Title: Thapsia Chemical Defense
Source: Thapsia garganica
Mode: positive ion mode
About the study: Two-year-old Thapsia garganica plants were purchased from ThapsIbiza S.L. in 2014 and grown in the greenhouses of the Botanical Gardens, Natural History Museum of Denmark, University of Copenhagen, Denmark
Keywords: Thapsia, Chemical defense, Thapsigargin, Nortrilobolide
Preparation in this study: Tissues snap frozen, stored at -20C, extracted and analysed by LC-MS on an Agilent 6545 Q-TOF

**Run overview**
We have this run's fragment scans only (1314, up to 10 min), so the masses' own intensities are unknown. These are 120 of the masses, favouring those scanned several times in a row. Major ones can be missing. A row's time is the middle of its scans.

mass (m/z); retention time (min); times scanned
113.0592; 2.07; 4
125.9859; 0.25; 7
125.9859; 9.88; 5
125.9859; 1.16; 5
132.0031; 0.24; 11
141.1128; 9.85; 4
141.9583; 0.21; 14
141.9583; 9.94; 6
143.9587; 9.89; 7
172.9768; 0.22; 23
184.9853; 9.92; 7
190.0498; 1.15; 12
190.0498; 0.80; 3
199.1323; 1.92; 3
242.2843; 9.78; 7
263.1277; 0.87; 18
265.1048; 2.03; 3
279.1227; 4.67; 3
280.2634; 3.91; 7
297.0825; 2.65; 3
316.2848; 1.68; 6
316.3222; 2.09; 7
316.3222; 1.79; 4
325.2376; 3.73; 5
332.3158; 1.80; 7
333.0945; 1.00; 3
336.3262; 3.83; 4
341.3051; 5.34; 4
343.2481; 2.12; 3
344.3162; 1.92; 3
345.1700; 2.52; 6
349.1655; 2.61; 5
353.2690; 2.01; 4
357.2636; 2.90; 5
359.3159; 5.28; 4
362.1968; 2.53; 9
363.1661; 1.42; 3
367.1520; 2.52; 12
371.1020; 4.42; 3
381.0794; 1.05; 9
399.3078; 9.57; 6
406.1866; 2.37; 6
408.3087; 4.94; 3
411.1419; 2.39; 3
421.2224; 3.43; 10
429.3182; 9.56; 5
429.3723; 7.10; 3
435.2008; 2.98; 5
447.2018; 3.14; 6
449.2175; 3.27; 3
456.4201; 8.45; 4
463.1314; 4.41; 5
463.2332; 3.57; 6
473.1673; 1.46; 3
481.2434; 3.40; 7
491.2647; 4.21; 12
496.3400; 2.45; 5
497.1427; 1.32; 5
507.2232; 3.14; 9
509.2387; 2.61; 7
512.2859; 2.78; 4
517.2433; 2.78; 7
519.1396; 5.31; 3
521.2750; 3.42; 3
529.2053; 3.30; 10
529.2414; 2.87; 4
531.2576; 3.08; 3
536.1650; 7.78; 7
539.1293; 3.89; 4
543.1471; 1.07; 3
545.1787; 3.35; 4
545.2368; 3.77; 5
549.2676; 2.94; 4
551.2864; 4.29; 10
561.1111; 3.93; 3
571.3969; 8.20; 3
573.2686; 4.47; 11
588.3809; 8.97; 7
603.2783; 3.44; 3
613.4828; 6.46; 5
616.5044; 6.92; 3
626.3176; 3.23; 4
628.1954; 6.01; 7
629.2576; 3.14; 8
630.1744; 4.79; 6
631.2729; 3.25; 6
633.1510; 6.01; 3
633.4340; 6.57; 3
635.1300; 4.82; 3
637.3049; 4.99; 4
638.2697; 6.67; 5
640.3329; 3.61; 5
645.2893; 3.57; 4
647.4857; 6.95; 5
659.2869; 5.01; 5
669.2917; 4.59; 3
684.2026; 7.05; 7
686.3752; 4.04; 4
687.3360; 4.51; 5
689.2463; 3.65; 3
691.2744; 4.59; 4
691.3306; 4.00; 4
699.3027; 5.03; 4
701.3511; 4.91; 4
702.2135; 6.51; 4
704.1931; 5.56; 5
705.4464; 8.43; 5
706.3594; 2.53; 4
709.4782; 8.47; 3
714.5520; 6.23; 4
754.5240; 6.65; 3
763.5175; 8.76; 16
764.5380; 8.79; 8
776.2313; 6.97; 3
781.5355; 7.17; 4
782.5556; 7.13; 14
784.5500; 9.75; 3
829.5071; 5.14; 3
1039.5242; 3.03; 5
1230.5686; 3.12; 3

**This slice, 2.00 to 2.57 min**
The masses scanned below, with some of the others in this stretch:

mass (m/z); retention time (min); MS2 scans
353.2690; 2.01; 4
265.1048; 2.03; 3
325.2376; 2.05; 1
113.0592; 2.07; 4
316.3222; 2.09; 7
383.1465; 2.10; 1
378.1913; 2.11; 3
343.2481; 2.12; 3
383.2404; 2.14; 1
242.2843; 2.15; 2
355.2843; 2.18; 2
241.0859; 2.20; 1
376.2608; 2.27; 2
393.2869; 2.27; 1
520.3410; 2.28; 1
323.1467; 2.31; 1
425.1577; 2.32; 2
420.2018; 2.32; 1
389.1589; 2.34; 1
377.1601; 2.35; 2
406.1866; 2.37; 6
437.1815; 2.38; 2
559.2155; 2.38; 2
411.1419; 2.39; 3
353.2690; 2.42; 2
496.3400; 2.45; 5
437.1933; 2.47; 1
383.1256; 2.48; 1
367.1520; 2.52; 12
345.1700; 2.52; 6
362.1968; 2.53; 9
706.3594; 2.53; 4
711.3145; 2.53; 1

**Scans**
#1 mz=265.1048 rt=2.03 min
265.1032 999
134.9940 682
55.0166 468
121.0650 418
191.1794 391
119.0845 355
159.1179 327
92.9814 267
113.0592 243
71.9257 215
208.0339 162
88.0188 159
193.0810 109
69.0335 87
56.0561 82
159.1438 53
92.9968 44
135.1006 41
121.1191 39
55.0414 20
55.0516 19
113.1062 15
Best ion formula, uncertain: C12H18NaO5+. A better scan would help confirm this.
Fragment ions:
265.1032 C12H18NaO5+ (precursor)
208.0339 C8H9NaO5+•
135.1006 C6H15O3+
121.0650 C8H9O+
119.0845 C9H11+
113.0592 C6H9O2+
69.0335 C4H5O+
55.0166 C3H3O+

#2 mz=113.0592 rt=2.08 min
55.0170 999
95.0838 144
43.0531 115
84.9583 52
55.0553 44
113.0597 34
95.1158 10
Best ion formula, uncertain: C6H9O2+.
Fragment ions:
113.0597 C6H9O2+ (precursor)
55.0553 C4H7+ (C2H2O2 lost)
55.0170 C3H3O+ (C3H6O lost)
43.0531 C3H7+ (C3H2O2 lost)

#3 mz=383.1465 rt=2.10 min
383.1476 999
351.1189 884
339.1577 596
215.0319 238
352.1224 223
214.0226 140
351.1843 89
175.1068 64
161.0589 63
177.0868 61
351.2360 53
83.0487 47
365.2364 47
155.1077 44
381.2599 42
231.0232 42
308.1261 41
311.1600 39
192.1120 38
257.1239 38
Likely formula C20H24O6 ([M+Na]+, ion C20H24NaO6+).
Fragment ions:
383.1476 C20H24NaO6+ (precursor)
351.1189 C19H20NaO5+ (CH4O lost)
339.1577 C19H24NaO4+ (CO2 lost)
311.1600 C18H24NaO3+ (C2O3 lost)
214.0226 C10H7NaO4+•
161.0589 C10H9O2+
83.0487 C5H7O+

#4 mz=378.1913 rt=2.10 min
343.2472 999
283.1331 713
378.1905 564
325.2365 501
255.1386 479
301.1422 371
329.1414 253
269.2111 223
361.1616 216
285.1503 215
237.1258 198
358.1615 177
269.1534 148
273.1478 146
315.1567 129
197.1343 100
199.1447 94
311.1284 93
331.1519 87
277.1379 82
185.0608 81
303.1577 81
Appears at about the same time as scan 3, and together they fit one molecule, C20H24O6, as [M+Na]+ there and [M+NH4]+ here. That would make the ion C20H28NO6+.
Fragment ions:
378.1905 C20H28NO6+ (precursor)
361.1616 C20H25O6+ (NH3 lost)
331.1519 C19H23O5+ (CH5NO lost)
315.1567 C19H23O4+ (CH5NO2 lost)
311.1284 C19H19O4+
303.1577 C18H23O4+ (C2H5NO2 lost)
301.1422 C18H21O4+ (C2H7NO2 lost)
283.1331 C18H19O3+
273.1478 C17H21O3+
269.1534 C18H21O2+
255.1386 C17H19O2+
237.1258 C17H17O+

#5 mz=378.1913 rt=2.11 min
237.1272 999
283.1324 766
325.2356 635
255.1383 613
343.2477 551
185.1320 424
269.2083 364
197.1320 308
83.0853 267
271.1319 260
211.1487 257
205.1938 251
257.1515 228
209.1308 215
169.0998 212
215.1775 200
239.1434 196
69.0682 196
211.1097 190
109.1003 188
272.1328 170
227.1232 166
Appears at about the same time as scan 3, and the two masses fit one molecule, C20H24O6, as [M+Na]+ there and [M+NH4]+ here. The ion is then C20H28NO6+.
Fragment ions:
283.1324 C18H19O3+
271.1319 C17H19O3+
257.1515 C17H21O2+
255.1383 C17H19O2+
239.1434 C17H19O+
237.1272 C17H17O+
215.1775 C16H23+
211.1487 C16H19+
209.1308 C16H17+
205.1938 C15H25+
197.1320 C15H17+
185.1320 C14H17+
169.0998 C13H13+
109.1003 C8H13+
83.0853 C6H11+

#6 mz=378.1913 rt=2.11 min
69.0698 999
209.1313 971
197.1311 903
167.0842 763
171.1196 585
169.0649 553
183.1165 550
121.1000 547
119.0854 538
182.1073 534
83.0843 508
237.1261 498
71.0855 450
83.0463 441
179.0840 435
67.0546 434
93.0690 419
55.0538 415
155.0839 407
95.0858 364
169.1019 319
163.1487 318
Appears at about the same time as scan 3, and the two masses fit one molecule, C20H24O6, as [M+Na]+ there and [M+NH4]+ here. [M+NH4]+ of C20H24O6; best candidate, uncertain: Triptolide, CC(C)C12OC1C1OC13C1(C)CCC4=C(COC4=O)C1CC1OC13C2O.
Fragment ions:
237.1261 C17H17O+
209.1313 C16H17+
197.1311 C15H17+
183.1165 C14H15+
179.0840 C14H11+
169.1019 C13H13+
169.0649 C12H9O+
167.0842 C13H11+
163.1487 C12H19+
121.1000 C9H13+
119.0854 C9H11+
95.0858 C7H11+
93.0690 C7H9+
83.0843 C6H11+
71.0855 C5H11+
69.0698 C5H9+
67.0546 C5H7+
55.0538 C4H7+
Candidates for C20H24O6 [M+NH4]+, with the chance of each:
Triptolide, CC(C)C12OC1C1OC13C1(C)CCC4=C(COC4=O)C1CC1OC13C2O: 58%
C=C1C2CC34C(C(=O)OC)C5C6(C)C(=O)OC5(CCC6O)C3(CC2O)C14: 6%
C=C1C2CC(O)C34C1C3(C2)C(C(=O)OC)C1C2(C)C(=O)OC14CCC2O: 5%
CC(C)C12OC1C1OC13C1(C)CCC4=C(COC4=O)C1C1CC3(O1)C2O: 4%
other: 27%

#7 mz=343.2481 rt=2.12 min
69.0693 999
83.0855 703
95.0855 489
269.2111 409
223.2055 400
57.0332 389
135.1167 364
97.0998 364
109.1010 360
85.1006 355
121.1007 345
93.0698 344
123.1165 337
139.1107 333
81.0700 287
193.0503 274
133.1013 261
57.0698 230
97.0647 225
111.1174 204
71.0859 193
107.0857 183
Likely formula C19H34O5 ([M+H]+, ion C19H35O5+).
Fragment ions:
269.2111 C16H29O3+ (C3H6O2 lost)
223.2055 C15H27O+
139.1107 C9H15O+
135.1167 C10H15+
133.1013 C10H13+
123.1165 C9H15+
121.1007 C9H13+
111.1174 C8H15+
109.1010 C8H13+
107.0857 C8H11+
97.0647 C6H9O+
95.0855 C7H11+
93.0698 C7H9+
85.1006 C6H13+
83.0855 C6H11+
81.0700 C6H9+
71.0859 C5H11+
69.0693 C5H9+
57.0698 C4H9+
57.0332 C3H5O+

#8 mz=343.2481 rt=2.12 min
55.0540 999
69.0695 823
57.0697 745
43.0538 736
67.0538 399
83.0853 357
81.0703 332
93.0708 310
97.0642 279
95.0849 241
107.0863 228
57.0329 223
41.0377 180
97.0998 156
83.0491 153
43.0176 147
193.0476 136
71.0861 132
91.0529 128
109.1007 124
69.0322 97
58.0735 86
Likely formula C19H34O5 ([M+H]+, ion C19H35O5+). A better scan would help confirm this.
Fragment ions:
109.1007 C8H13+
107.0863 C8H11+
97.0998 C7H13+
97.0642 C6H9O+
95.0849 C7H11+
93.0708 C7H9+
91.0529 C7H7+
83.0853 C6H11+
83.0491 C5H7O+
81.0703 C6H9+
71.0861 C5H11+
69.0695 C5H9+
69.0322 C4H5O+
67.0538 C5H7+
57.0697 C4H9+
57.0329 C3H5O+
55.0540 C4H7+
43.0538 C3H7+
43.0176 C2H3O+
41.0377 C3H5+

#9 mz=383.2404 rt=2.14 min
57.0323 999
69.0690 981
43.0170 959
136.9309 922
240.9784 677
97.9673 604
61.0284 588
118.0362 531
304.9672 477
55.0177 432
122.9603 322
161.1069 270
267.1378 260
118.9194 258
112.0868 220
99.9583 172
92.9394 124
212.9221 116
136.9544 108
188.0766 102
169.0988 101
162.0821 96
The ion is C19H36NaO6+. This ion alone may not settle the call. Much of the strong signal is not assigned to this ion.

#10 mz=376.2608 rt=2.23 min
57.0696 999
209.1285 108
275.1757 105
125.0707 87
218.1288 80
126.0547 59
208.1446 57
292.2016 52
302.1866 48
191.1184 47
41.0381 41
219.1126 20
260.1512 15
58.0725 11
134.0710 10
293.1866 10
Likely CC(C)(C)C(=O)Nc1cc(NC(=O)C(C)(C)C)cc(NC(=O)C(C)(C)C)c1 (C21H33N3O3, [M+H]+).
Fragment ions:
302.1866 C17H24N3O2+ (C4H10O lost)
292.2016 C16H26N3O2+ (*Nc1cc(NC(=O)C(C)(C)C)cc(NC(=O)C(C)(C)C)c1)
275.1757 C16H23N2O2+ (*c1cc(NC(=O)C(C)(C)C)cc(NC(=O)C(C)(C)C)c1)
218.1288 C12H16N3O+
209.1285 C11H17N2O2+
208.1446 C11H18N3O+
191.1184 C11H15N2O+
126.0547 C6H8NO2+
125.0707 C6H9N2O+
57.0696 C4H9+ (*C(C)(C)C)
41.0381 C3H5+
Candidates for C21H33N3O3 [M+H]+, with the chance of each:
CC(C)(C)C(=O)Nc1cc(NC(=O)C(C)(C)C)cc(NC(=O)C(C)(C)C)c1: 74%
other: 26%

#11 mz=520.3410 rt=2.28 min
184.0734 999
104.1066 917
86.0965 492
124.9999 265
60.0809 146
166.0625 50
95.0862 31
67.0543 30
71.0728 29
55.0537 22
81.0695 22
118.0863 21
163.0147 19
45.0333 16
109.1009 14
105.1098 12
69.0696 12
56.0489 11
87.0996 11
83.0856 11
[M+H]+ of LPC 18:2, C26H50NO7P (rule-based lipid annotation). The chain is known only by its carbons and double bonds.
Fragment ions:
184.0734 C5H15NO4P+
166.0625 C5H13NO3P+
124.9999 C2H6O4P+
104.1066 C5H14NO+
86.0965 C5H12N+
60.0809 C3H10N+

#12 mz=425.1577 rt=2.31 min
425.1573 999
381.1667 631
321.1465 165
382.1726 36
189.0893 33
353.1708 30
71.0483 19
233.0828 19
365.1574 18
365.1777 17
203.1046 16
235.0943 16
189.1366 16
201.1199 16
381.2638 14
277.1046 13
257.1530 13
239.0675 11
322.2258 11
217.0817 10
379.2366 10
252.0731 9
Best ion formula, uncertain: C22H26NaO7+. A better scan would help confirm this.
Fragment ions:
425.1573 C22H26NaO7+ (precursor)
381.1667 C21H26NaO5+ (CO2 lost)
353.1708 C20H26NaO4+ (C2O3 lost)

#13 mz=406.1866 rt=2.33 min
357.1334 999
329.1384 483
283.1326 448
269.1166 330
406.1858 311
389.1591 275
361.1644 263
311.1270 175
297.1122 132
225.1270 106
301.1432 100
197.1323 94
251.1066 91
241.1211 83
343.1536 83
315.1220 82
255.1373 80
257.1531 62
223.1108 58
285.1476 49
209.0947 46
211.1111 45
Best ion formula, uncertain: C21H28NO7+.
Fragment ions:
406.1858 C21H28NO7+ (precursor)
389.1591 C21H25O7+ (NH3 lost)
361.1644 C20H25O6+ (CH3NO lost)
357.1334 C20H21O6+
343.1536 C20H23O5+ (CH5NO2 lost)
329.1384 C19H21O5+ (C2H7NO2 lost)
315.1220 C18H19O5+ (C3H9NO2 lost)
311.1270 C19H19O4+
301.1432 C18H21O4+
297.1122 C18H17O4+
285.1476 C18H21O3+
283.1326 C18H19O3+
269.1166 C17H17O3+
257.1531 C17H21O2+
255.1373 C17H19O2+
241.1211 C16H17O2+
225.1270 C16H17O+
223.1108 C16H15O+
211.1111 C15H15O+
209.0947 C15H13O+
197.1323 C15H17+
Candidates for C21H24O7 [M+NH4]+, with the chance of each:
Basiliolide B, C=CC1(C)CCC2C(C)(C(=O)OC)C3C=C4C=C(OC)OC(=O)C1C42OC3=O: 29%
COC(=O)C1C2C3(CCC(OC(C)=O)C2(C)C(=O)O3)C2=CCC3CC21CC3=O: 13%
other: 58%

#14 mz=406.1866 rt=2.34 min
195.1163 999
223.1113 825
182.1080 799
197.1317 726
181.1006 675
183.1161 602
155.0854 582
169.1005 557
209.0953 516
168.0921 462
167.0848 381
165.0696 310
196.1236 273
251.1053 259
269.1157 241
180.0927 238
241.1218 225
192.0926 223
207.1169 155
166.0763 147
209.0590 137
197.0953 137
Likely calcium adduct ion: CaC17H34O8+.

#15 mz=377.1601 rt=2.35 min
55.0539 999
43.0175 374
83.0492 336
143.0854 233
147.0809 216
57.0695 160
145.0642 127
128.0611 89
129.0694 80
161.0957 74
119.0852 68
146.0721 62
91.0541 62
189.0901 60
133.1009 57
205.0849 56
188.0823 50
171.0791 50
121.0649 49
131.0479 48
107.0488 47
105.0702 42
Likely formula C20H24O7 ([M+H]+, ion C20H25O7+).
Fragment ions:
205.0849 C12H13O3+
189.0901 C12H13O2+
171.0791 C12H11O+
161.0957 C11H13O+
147.0809 C10H11O+
145.0642 C10H9O+
143.0854 C11H11+
133.1009 C10H13+
131.0479 C9H7O+
129.0694 C10H9+
121.0649 C8H9O+
119.0852 C9H11+
107.0488 C7H7O+
105.0702 C8H9+
91.0541 C7H7+
83.0492 C5H7O+
57.0695 C4H9+
55.0539 C4H7+
43.0175 C2H3O+

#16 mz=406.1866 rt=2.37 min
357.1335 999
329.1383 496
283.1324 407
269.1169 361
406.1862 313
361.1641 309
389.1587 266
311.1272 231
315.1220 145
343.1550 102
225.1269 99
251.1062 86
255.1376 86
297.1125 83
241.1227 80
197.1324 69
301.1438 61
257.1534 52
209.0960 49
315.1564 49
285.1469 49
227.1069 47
Best ion formula, uncertain: C21H28NO7+.
Fragment ions:
406.1862 C21H28NO7+ (precursor)
389.1587 C21H25O7+ (NH3 lost)
361.1641 C20H25O6+ (CH3NO lost)
357.1335 C20H21O6+
343.1550 C20H23O5+ (CH5NO2 lost)
329.1383 C19H21O5+ (C2H7NO2 lost)
315.1564 C19H23O4+ (C2H5NO3 lost)
315.1220 C18H19O5+ (C3H9NO2 lost)
311.1272 C19H19O4+
301.1438 C18H21O4+
297.1125 C18H17O4+
285.1469 C18H21O3+
283.1324 C18H19O3+
269.1169 C17H17O3+
257.1534 C17H21O2+
255.1376 C17H19O2+
241.1227 C16H17O2+
227.1069 C15H15O2+
225.1269 C16H17O+
209.0960 C15H13O+
197.1324 C15H17+
Candidates for C21H24O7 [M+NH4]+, with the chance of each:
Basiliolide B, C=CC1(C)CCC2C(C)(C(=O)OC)C3C=C4C=C(OC)OC(=O)C1C42OC3=O: 29%
COC(=O)C1C2C3(CCC(OC(C)=O)C2(C)C(=O)O3)C2=CCC3CC21CC3=O: 13%
other: 58%

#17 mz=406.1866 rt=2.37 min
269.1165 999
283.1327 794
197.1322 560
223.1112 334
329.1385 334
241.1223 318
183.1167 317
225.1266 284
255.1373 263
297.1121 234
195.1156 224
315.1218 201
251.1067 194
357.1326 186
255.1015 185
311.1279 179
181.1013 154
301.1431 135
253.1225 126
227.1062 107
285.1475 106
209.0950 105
Likely calcium adduct ion: CaC17H34O8+.

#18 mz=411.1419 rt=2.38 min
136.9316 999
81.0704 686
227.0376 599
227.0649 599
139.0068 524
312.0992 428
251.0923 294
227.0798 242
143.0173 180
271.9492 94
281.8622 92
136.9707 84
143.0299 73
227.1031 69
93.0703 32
Best ion formula, uncertain: C21H24NaO7+. A better scan would help confirm this. Much of the strong signal is not assigned to this ion.

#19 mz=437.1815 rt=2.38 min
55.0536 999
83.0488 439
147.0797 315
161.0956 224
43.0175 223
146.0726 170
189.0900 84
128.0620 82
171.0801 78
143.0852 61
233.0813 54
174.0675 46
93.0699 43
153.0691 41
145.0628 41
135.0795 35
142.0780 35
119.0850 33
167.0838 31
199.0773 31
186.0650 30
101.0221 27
Best ion formula, uncertain: C22H29O9+.
Fragment ions:
233.0813 C13H13O4+
189.0900 C12H13O2+
171.0801 C12H11O+
161.0956 C11H13O+
153.0691 C12H9+
147.0797 C10H11O+
146.0726 C10H10O+•
143.0852 C11H11+
93.0699 C7H9+
83.0488 C5H7O+
55.0536 C4H7+
43.0175 C2H3O+

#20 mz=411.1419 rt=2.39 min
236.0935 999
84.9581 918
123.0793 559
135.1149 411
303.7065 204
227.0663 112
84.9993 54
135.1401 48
Best ion formula, uncertain: C21H24NaO7+. A better scan would help confirm this. Much of the strong signal is not assigned to this ion.

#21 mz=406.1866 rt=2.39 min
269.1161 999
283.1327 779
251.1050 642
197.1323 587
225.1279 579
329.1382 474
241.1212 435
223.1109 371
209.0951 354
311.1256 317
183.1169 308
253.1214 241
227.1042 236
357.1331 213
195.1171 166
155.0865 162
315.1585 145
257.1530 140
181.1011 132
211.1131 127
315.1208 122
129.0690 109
Likely calcium adduct ion: CaC17H34O8+.

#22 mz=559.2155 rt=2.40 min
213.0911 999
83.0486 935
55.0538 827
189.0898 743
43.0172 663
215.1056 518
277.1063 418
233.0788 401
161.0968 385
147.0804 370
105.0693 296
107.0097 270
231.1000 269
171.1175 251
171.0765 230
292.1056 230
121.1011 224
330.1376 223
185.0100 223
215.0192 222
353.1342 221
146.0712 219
Likely formula C27H36O11 ([M+Na]+, ion C27H36NaO11+). A better scan would help confirm this.
Fragment ions:
353.1342 C19H22NaO5+
292.1056 C17H17NaO3+•
277.1063 C15H17O5+
215.1056 C14H15O2+
215.0192 C8H7O7+
213.0911 C14H13O2+
189.0898 C12H13O2+
171.1175 C13H15+
171.0765 C10H12NaO+
161.0968 C11H13O+
147.0804 C10H11O+
146.0712 C10H10O+•
121.1011 C9H13+
107.0097 C4H4NaO2+
105.0693 C8H9+
83.0486 C5H7O+
55.0538 C4H7+
43.0172 C2H3O+

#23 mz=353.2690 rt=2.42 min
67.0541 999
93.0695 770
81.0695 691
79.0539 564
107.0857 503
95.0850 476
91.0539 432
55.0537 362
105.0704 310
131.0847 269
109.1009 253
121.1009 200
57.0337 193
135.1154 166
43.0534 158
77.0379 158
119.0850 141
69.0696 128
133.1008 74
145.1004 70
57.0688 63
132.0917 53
Probably MG 18:3, C21H36O4, as [M+H]+.
Fragment ions:
145.1004 C11H13+
135.1154 C10H15+
133.1008 C10H13+
131.0847 C10H11+
121.1009 C9H13+
119.0850 C9H11+
109.1009 C8H13+
107.0857 C8H11+
105.0704 C8H9+
95.0850 C7H11+
93.0695 C7H9+
91.0539 C7H7+
81.0695 C6H9+
79.0539 C6H7+
77.0379 C6H5+
69.0696 C5H9+
67.0541 C5H7+
57.0688 C4H9+
57.0337 C3H5O+
55.0537 C4H7+
43.0534 C3H7+

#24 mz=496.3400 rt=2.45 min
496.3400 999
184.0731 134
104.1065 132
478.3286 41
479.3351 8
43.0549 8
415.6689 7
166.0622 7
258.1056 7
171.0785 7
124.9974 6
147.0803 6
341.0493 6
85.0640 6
Fragments are those of a lysophosphatidylcholine. Mass fits LPC 16:0, C24H50NO7P, as [M+H]+.
Fragment ions:
496.3400 C24H51NO7P+ (precursor)
478.3286 C24H49NO6P+ (H2O lost)
184.0731 C5H15NO4P+
171.0785 C5H16O4P+
166.0622 C5H13NO3P+
147.0803 C10H11O+
104.1065 C5H14NO+
85.0640 C5H9O+
43.0549 C3H7+

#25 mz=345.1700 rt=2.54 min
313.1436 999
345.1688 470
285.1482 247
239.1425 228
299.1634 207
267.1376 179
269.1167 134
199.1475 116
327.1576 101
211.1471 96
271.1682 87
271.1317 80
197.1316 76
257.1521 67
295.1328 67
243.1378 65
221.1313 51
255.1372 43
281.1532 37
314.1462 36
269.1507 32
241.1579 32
Best ion formula, uncertain: C20H25O5+.
Fragment ions:
345.1688 C20H25O5+ (precursor)
327.1576 C20H23O4+ (H2O lost)
313.1436 C19H21O4+ (CH4O lost)
299.1634 C19H23O3+ (CH2O2 lost)
295.1328 C19H19O3+
285.1482 C18H21O3+ (C2H4O2 lost)
271.1682 C18H23O2+ (C2H2O3 lost)
271.1317 C17H19O3+ (C3H6O2 lost)
269.1167 C17H17O3+ (C3H8O2 lost)
267.1376 C18H19O2+ (C2H6O3 lost)
257.1521 C17H21O2+ (C3H4O3 lost)
255.1372 C17H19O2+ (C3H6O3 lost)
243.1378 C16H19O2+
239.1425 C17H19O+
221.1313 C17H17+
211.1471 C16H19+
199.1475 C15H19+
197.1316 C15H17+

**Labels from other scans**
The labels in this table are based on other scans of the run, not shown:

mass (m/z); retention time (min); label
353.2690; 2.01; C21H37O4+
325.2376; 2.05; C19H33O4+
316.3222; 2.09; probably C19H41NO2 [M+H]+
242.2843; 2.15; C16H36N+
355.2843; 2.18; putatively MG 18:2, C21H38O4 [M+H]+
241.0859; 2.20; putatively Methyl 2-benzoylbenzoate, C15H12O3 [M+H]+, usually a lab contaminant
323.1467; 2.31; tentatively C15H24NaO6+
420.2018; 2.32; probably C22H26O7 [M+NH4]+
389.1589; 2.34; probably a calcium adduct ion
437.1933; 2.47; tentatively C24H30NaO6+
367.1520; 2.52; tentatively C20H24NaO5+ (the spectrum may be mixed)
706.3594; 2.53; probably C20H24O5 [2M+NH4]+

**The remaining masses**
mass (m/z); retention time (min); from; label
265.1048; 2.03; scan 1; tentatively C12H18NaO5+
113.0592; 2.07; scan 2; tentatively C6H9O2+
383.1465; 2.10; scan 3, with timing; probably [M+Na]+ of the molecule that gives 378.1913 (tentatively Triptolide)
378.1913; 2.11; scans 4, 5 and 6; tentatively Triptolide, C20H24O6 [M+NH4]+
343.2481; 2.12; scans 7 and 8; probably C19H34O5 [M+H]+
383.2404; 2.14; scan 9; probably C19H36NaO6+ (the spectrum may be mixed)
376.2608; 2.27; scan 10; likely CC(C)(C)C(=O)Nc1cc(NC(=O)C(C)(C)C)cc(NC(=O)C(C)(C)C)c1, C21H33N3O3 [M+H]+, usually a lab contaminant
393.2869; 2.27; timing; probably [M+NH4]+ of the molecule that gives 376.2608 (C21H33N3O3), usually a lab contaminant
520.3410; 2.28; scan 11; LPC 18:2, C26H50NO7P [M+H]+
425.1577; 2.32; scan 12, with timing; probably [M+Na]+ of the molecule that gives 420.2018 (C22H26O7)
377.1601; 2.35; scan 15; probably C20H24O7 [M+H]+
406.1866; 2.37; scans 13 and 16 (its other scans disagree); tentatively C21H28NO7+
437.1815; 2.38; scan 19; tentatively C22H29O9+
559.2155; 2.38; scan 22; probably C27H36O11 [M+Na]+
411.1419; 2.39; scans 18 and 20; tentatively C21H24NaO7+ (the spectrum may be mixed)
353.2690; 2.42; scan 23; likely MG 18:3, C21H36O4 [M+H]+
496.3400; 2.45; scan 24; LPC 16:0, C24H50NO7P [M+H]+
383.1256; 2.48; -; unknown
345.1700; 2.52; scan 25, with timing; probably [M+H]+ of the molecule that gives 706.3594 (C20H24O5)
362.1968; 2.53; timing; probably [M+NH4]+ of the molecule that gives 706.3594 (C20H24O5)
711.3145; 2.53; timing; probably [2M+Na]+ of the molecule that gives 706.3594 (C20H24O5)

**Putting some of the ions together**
- At 2.11 min, 2 masses probably come from one molecule, tentatively Triptolide (C20H24O6): 378.1913 [M+NH4]+ and 383.1465 [M+Na]+.
- At 2.27 min, 2 masses probably come from one molecule, likely CC(C)(C)C(=O)Nc1cc(NC(=O)C(C)(C)C)cc(NC(=O)C(C)(C)C)c1 (C21H33N3O3), usually a lab contaminant: 376.2608 [M+H]+ and 393.2869 [M+NH4]+.
- At 2.32 min, 2 masses probably come from one molecule, C22H26O7: 420.2018 [M+NH4]+ and 425.1577 [M+Na]+.
- At 2.53 min, 4 masses probably come from one molecule, C20H24O5: 706.3594 [2M+NH4]+, 345.1700 [M+H]+, 362.1968 [M+NH4]+ and 711.3145 [2M+Na]+.